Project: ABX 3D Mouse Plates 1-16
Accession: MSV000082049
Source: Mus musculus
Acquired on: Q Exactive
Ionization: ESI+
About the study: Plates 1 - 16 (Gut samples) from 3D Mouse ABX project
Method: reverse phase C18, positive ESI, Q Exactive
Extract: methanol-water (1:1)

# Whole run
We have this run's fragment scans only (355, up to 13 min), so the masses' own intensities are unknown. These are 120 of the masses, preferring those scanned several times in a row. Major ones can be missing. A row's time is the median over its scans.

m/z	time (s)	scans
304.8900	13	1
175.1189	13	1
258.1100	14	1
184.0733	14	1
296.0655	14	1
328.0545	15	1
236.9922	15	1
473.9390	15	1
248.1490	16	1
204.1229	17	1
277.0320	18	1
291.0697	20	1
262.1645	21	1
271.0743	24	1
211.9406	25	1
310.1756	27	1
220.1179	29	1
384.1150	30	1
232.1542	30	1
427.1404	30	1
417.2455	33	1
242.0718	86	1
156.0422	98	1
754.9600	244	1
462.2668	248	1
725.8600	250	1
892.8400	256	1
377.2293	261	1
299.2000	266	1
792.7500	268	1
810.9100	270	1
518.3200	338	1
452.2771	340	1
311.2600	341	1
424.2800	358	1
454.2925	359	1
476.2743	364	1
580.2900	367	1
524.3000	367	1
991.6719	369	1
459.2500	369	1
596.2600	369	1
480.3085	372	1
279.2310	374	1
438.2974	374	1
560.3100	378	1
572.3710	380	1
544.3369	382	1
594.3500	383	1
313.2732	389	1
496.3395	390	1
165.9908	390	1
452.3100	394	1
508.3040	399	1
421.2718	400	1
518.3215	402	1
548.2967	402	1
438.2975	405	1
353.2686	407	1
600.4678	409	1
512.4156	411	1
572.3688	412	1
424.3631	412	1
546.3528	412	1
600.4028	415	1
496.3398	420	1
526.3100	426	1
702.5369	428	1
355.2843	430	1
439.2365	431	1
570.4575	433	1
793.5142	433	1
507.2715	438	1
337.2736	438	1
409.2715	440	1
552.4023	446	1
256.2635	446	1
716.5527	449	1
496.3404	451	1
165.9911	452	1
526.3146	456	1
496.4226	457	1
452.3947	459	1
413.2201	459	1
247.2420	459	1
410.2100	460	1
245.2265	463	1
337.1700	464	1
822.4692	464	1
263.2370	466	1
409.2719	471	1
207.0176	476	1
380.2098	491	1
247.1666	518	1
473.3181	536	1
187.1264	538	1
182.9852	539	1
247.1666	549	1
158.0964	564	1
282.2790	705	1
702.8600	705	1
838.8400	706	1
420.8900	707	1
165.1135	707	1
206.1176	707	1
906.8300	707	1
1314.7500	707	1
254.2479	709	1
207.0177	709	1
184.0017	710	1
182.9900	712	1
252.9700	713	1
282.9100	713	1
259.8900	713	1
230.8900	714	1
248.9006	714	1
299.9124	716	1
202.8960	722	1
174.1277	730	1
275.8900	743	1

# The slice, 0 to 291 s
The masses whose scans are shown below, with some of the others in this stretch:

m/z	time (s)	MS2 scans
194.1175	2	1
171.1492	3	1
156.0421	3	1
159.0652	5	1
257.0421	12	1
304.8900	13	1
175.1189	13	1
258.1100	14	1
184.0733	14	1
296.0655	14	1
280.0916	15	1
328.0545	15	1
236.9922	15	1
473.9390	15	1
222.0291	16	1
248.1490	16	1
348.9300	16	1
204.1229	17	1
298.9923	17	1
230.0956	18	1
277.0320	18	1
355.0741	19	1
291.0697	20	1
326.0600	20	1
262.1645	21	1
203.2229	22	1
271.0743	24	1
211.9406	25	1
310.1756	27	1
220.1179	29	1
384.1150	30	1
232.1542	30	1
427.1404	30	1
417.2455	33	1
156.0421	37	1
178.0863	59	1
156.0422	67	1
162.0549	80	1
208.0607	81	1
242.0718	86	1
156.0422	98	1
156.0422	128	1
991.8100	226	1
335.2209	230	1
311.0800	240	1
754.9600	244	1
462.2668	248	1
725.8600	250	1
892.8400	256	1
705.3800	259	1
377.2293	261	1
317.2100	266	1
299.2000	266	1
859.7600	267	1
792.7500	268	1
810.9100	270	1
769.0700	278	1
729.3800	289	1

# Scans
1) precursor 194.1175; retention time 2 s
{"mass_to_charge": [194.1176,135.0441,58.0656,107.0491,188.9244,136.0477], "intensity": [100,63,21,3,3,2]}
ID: Neutral losses: C3H9N to 135.0441. Assigned ions: 135.0441 C8H7O2+, 58.0656 C3H8N+. Tentatively (4-carboxyphenyl)methyl-trimethylazanium, C[N+](C)(C)Cc1ccc(C(=O)O)cc1 (C11H16NO2, [M]+). Estimated probability 0.58.
Structure candidates for C11H16NO2 [M]+, most likely first: (4-carboxyphenyl)methyl-trimethylazanium, C[N+](C)(C)Cc1ccc(C(=O)O)cc1 0.58 | (3-carboxyphenyl)methyl-trimethylazanium, C[N+](C)(C)Cc1cccc(C(=O)O)c1 0.06 | other 0.36

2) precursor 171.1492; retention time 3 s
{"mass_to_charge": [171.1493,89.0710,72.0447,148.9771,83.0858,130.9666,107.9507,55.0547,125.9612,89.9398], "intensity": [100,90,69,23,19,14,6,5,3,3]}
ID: Peaks explained: 89.0710 C3H9N2O+, 83.0858 C6H11+, 72.0447 C3H6NO+, 55.0547 C4H7+. Likely formula C9H18N2O ([M+H]+, ion C9H19N2O+). Estimated probability 0.89.
Structure candidates for C9H18N2O [M+H]+, most likely first: 3-Cyclohexyl-1,1-dimethylurea, CN(C)C(=O)NC1CCCCC1 0.28 | other 0.72

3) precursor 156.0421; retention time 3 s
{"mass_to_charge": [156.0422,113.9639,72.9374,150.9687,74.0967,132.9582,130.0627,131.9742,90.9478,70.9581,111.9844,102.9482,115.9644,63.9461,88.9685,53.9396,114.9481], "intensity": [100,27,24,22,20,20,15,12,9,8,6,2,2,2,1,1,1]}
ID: Reads as inorganic or metal-containing ion. This scan alone may not settle the call. Estimated probability 0.78.

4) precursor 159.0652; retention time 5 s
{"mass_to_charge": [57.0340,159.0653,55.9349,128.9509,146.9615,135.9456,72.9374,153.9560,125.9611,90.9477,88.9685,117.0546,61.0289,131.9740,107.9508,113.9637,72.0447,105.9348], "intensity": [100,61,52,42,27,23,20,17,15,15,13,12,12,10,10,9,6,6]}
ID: Neutral losses: C2H2O to 117.0546. Assigned ions: 117.0546 C5H9O3+, 61.0289 C2H5O2+, 57.0340 C3H5O+. Ion formula probably C7H11O4+. Possibly formed in the source.

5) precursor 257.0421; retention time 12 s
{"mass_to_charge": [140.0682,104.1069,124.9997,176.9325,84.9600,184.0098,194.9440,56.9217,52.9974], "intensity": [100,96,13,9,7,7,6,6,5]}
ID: Neutral losses: C5H8O4 to 124.9997. Ion formula probably C7H14O8P+. This ion alone may not settle the call. Some main peaks are unassigned, so the spectrum may be mixed.

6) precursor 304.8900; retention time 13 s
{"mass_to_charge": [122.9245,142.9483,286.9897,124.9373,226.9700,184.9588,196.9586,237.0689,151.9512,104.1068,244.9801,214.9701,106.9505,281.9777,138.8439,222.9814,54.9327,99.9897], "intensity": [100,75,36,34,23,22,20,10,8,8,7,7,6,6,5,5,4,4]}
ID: Reads as inorganic or metal-containing ion. Estimated probability 0.80.

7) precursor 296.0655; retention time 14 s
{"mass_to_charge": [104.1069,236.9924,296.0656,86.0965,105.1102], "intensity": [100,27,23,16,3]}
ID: Neutral losses: C3H9N to 236.9924. Assigned product ions: 236.9924 C5H11KO6P+, 104.1069 C5H14NO+. [M+K]+ of C8H20NO6P, probably Glycero-3-phosphocholine, C[N+](C)(C)CCOP(=O)([O-])OCC(O)CO. Estimated probability 0.87. Likely class: Glycerophospholipids.
Structure candidates for C8H20NO6P [M+K]+, most likely first: Glycero-3-phosphocholine, C[N+](C)(C)CCOP(=O)([O-])OCC(O)CO 0.87 | other 0.13

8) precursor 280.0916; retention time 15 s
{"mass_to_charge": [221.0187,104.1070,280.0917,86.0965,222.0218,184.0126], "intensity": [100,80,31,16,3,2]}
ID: Elutes with scan 7, and the two masses fit one molecule, C8H20NO6P, as [M+K]+ there and [M+Na]+ here. Fragments: 221.0187 C5H11NaO6P+, 104.1070 C5H14NO+, 86.0965 C5H12N+. [M+Na]+ of C8H20NO6P: Glycero-3-phosphocholine, C[N+](C)(C)CCOP(=O)([O-])OCC(O)CO. Estimated probability 0.98. Likely class: Glycerophospholipids.
Structure candidates for C8H20NO6P [M+Na]+, most likely first: Glycero-3-phosphocholine, C[N+](C)(C)CCOP(=O)([O-])OCC(O)CO 0.98 | other 0.02

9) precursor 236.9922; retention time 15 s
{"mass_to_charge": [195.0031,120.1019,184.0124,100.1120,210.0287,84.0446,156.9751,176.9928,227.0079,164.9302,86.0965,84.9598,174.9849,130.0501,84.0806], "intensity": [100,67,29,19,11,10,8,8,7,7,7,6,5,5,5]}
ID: Low-mass fragments fit 84.0446 C4H6NO+.

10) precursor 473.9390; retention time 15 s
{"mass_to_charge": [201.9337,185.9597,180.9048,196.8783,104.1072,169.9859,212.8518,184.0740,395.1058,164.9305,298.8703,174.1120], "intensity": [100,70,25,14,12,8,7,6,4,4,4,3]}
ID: Reads as inorganic or metal-containing ion. Estimated probability 0.65.

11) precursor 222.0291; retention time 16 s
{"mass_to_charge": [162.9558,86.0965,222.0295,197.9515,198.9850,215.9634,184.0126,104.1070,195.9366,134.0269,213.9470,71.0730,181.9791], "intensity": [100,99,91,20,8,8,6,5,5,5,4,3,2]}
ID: Neutral losses: C3H9N to 162.9558. [M+K]+ of C5H14NO4P, probably Phosphocholine, C[N+](C)(C)CCOP(=O)([O-])O. This scan alone may not settle the call. Estimated probability 0.89.
Structure candidates for C5H14NO4P [M+K]+, most likely first: Phosphocholine, C[N+](C)(C)CCOP(=O)([O-])O 0.89 | other 0.11

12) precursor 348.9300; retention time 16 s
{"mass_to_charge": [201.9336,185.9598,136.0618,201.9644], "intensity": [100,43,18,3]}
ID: Reads as inorganic or metal-containing ion. Estimated probability 0.80.

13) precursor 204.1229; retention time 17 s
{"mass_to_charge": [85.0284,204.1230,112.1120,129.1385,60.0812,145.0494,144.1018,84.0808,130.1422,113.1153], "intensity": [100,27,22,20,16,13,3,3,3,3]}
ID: Neutral losses: C3H9N to 145.0494. Tentatively Acetylcarnitine, CC(=O)OC(CC(=O)O)C[N+](C)(C)C or a related isomer (C9H18NO4, [M]+). Estimated probability 0.70.

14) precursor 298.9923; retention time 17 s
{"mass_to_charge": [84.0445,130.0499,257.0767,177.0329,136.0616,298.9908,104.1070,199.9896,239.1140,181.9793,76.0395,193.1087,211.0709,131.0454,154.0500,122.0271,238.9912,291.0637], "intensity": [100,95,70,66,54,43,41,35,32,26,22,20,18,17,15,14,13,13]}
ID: Low-mass fragments fit 84.0445 C4H6NO+, 76.0395 C2H6NO2+. Often a marker: 84.0445 (glutamate or glutamine fragment); isomers are possible.

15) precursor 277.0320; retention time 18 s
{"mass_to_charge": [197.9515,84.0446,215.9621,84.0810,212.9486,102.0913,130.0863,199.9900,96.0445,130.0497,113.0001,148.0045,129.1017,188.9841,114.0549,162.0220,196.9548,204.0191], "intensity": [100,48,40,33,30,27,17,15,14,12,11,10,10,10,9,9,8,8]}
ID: Low-mass fragments fit 130.0497 C5H8NO3+, 114.0549 C5H8NO2+, 96.0445 C5H6NO+, 84.0446 C4H6NO+. Often a marker: 84.0446 (glutamate or glutamine fragment); isomers are possible.

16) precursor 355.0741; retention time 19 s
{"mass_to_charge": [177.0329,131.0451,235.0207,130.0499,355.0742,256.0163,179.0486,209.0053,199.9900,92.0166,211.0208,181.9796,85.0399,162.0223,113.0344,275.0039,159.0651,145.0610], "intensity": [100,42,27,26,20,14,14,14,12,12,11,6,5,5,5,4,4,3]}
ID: Fragment formulas: 235.0207 C7H11N2O3S2+, 209.0053 C5H9N2O3S2+, 179.0486 C5H11N2O3S+, 177.0329 C5H9N2O3S+, 131.0451 C4H7N2O3+, 130.0499 C5H8NO3+. Likely Cys-Gly disulfide, NC(CSSCC(N)C(=O)NCC(=O)O)C(=O)NCC(=O)O or a close isomer (C10H18N4O6S2, [M+H]+). Estimated probability 0.72. Likely class: Carboxylic acids and derivatives.

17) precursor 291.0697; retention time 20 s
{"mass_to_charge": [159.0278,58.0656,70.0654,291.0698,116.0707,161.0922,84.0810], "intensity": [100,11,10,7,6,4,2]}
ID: Neutral losses: C5H8O4 to 159.0278. Peaks explained: 159.0278 C5H4N4NaO+, 70.0654 C4H8N+, 58.0656 C3H8N+. Tentatively Inosine, O=c1nc[nH]c2c1ncn2C1OC(CO)C(O)C1O or a related isomer (C10H12N4O5, [M+Na]+). Estimated probability 0.62. Likely class: Purine nucleosides.
Structure candidates for C10H12N4O5 [M+Na]+, most likely first: Inosine, O=c1nc[nH]c2c1ncn2C1OC(CO)C(O)C1O 0.42 | O=C1N=CN=C2C1C=NN2C1OC(CO)C(O)C1O 0.04 | 2-(hydroxymethyl)-5-(7H-purin-6-yloxy)oxolane-3,4-diol, OCC1OC(Oc2ncnc3nc[nH]c23)C(O)C1O 0.03 | other 0.51

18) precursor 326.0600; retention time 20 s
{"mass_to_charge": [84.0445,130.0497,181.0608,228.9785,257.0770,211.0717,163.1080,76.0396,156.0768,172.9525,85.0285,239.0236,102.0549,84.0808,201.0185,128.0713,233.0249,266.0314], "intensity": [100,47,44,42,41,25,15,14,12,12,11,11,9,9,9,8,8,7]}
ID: Low-mass fragments fit 156.0768 C6H10N3O2+, 130.0497 C5H8NO3+, 85.0285 C4H5O2+, 84.0445 C4H6NO+, 76.0396 C2H6NO2+. Often a marker: 84.0445 (glutamate or glutamine fragment); isomers are possible.

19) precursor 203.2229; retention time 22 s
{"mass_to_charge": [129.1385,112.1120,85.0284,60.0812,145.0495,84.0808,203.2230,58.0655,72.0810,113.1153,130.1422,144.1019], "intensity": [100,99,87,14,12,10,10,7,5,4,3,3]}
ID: Fragments: 129.1385 C7H17N2+, 60.0812 C3H10N+. [M+H]+ of C10H26N4: Spermine, NCCCNCCCCNCCCN. Some main peaks are unassigned, so the spectrum may be mixed.

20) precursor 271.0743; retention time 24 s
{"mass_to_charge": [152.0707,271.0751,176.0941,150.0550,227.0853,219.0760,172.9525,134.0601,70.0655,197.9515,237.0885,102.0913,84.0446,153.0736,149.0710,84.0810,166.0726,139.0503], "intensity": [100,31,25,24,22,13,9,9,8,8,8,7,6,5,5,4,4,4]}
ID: Neutral losses: CO2 to 227.0853. Fragments: 152.0707 C8H10NO2+, 150.0550 C8H8NO2+. Tentatively Cc1ncc(CO)c(C2NC(C(=O)O)CS2)c1O (C11H14N2O4S, [M+H]+). Estimated probability 0.53.
Structure candidates for C11H14N2O4S [M+H]+, most likely first: Cc1ncc(CO)c(C2NC(C(=O)O)CS2)c1O 0.53 | Cc1ncc(CO)c(C=NC(CS)C(=O)O)c1O (in silico) 0.07 | other 0.40

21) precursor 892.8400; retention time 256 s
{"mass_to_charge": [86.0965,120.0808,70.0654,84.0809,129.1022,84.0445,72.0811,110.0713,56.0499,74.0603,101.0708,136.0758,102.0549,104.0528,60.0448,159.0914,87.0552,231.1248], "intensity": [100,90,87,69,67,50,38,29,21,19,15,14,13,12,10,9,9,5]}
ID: Low-mass fragments fit 129.1022 C6H13N2O+, 120.0808 C8H10N+, 86.0965 C5H12N+, 84.0809 C5H10N+, 70.0654 C4H8N+. Often a marker: 120.0808 (phenylalanine immonium), 86.0965 (leucine or isoleucine immonium), 84.0809 (lysine or pipecolate immonium); isomers are possible.

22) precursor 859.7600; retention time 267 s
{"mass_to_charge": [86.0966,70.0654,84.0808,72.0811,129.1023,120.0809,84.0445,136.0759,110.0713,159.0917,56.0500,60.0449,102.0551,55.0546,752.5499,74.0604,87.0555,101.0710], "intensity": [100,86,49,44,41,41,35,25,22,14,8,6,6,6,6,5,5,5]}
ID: Low-mass fragments fit 129.1023 C6H13N2O+, 86.0966 C5H12N+, 84.0808 C5H10N+, 72.0811 C4H10N+, 70.0654 C4H8N+. Often a marker: 86.0966 (leucine or isoleucine immonium), 84.0808 (lysine or pipecolate immonium), 70.0654 (proline immonium); isomers are possible.

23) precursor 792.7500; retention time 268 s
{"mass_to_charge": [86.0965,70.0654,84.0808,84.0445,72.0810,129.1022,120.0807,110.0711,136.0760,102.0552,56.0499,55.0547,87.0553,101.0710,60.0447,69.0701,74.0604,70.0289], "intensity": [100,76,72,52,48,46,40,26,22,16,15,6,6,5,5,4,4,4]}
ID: Low-mass fragments fit 86.0965 C5H12N+, 84.0808 C5H10N+, 84.0445 C4H6NO+, 72.0810 C4H10N+, 70.0654 C4H8N+. Often a marker: 86.0965 (leucine or isoleucine immonium), 84.0808 (lysine or pipecolate immonium), 84.0445 (glutamate or glutamine fragment); isomers are possible.

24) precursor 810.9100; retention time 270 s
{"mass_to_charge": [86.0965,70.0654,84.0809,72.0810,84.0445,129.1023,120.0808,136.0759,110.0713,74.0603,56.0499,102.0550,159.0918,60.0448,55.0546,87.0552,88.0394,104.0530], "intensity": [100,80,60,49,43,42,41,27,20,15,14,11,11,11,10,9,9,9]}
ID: Low-mass fragments fit 86.0965 C5H12N+, 84.0809 C5H10N+, 84.0445 C4H6NO+, 72.0810 C4H10N+, 70.0654 C4H8N+. Often a marker: 86.0965 (leucine or isoleucine immonium), 84.0809 (lysine or pipecolate immonium), 84.0445 (glutamate or glutamine fragment); isomers are possible.

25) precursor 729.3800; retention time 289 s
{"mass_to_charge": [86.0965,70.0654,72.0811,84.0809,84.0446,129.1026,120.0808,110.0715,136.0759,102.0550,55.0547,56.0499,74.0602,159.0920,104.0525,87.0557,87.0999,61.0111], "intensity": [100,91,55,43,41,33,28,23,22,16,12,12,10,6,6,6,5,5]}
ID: Low-mass fragments fit 86.0965 C5H12N+, 84.0809 C5H10N+, 84.0446 C4H6NO+, 72.0811 C4H10N+, 70.0654 C4H8N+. Often a marker: 86.0965 (leucine or isoleucine immonium), 84.0809 (lysine or pipecolate immonium), 84.0446 (glutamate or glutamine fragment); isomers are possible. Ranked ion formulas (unconfirmed): C35H57N2O14+, score 0.19.

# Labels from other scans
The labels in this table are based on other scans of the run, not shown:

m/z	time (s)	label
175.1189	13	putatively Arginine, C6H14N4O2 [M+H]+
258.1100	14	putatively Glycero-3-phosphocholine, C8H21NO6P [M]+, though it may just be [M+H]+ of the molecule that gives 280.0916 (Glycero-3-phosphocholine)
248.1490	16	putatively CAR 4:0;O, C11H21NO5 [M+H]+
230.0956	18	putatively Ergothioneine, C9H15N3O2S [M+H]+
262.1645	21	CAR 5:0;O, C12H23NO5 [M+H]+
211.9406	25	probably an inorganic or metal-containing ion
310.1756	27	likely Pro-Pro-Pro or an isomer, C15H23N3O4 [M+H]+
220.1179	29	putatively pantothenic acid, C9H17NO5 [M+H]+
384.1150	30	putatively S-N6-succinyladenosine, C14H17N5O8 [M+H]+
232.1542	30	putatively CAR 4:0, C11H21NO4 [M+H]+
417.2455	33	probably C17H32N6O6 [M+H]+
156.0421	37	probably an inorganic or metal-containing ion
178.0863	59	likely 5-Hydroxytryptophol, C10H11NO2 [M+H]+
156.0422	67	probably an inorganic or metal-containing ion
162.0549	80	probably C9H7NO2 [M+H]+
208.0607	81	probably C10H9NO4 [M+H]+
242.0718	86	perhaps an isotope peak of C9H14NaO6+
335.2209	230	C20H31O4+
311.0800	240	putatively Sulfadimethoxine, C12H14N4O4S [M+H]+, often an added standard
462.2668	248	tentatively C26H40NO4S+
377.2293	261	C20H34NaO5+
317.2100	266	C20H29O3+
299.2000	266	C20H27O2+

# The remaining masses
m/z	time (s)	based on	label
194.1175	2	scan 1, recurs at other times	tentatively (4-carboxyphenyl)methyl-trimethylazanium, C11H16NO2 [M]+, usually a lab contaminant (perhaps background, or a peak's tail)
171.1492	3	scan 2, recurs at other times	probably C9H18N2O [M+H]+ (perhaps background, or a peak's tail)
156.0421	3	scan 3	probably an inorganic or metal-containing ion
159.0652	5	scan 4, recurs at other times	tentatively C7H11O4+ (perhaps background, or a peak's tail)
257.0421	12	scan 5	tentatively C7H14O8P+ (the spectrum may be mixed)
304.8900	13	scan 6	probably an inorganic or metal-containing ion
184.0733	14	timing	probably [M+H]+ of the molecule that gives 222.0291 (likely Phosphocholine)
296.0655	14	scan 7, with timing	probably [M+K]+ of the molecule that gives 280.0916 (Glycero-3-phosphocholine)
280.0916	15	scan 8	Glycero-3-phosphocholine, C8H20NO6P [M+Na]+
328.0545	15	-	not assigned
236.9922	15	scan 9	not assigned
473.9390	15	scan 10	probably an inorganic or metal-containing ion
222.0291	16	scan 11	likely Phosphocholine, C5H14NO4P [M+K]+
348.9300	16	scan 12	probably an inorganic or metal-containing ion
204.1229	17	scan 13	tentatively Acetylcarnitine or an isomer, C9H18NO4 [M]+
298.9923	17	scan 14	not assigned
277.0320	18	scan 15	not assigned
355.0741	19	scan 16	likely Cys-Gly disulfide or an isomer, C10H18N4O6S2 [M+H]+
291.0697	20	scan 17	tentatively Inosine or an isomer, C10H12N4O5 [M+Na]+
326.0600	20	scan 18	not assigned
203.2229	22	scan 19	likely Spermine, C10H26N4 [M+H]+ (the spectrum may be mixed)
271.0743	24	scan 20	tentatively Cc1ncc(CO)c(C2NC(C(=O)O)CS2)c1O, C11H14N2O4S [M+H]+
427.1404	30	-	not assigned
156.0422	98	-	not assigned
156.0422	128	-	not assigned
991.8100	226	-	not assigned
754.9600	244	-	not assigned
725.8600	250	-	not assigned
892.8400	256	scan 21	not assigned
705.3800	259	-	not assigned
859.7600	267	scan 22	not assigned
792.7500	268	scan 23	not assigned
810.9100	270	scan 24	not assigned
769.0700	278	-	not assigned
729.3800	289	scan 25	not assigned

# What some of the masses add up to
- At 15 s, 2 masses probably come from one molecule, Glycero-3-phosphocholine (C8H20NO6P): 280.0916 [M+Na]+ and 296.0655 [M+K]+.
- At 16 s, 2 masses probably come from one molecule, likely Phosphocholine (C5H14NO4P): 222.0291 [M+K]+ and 184.0733 [M+H]+.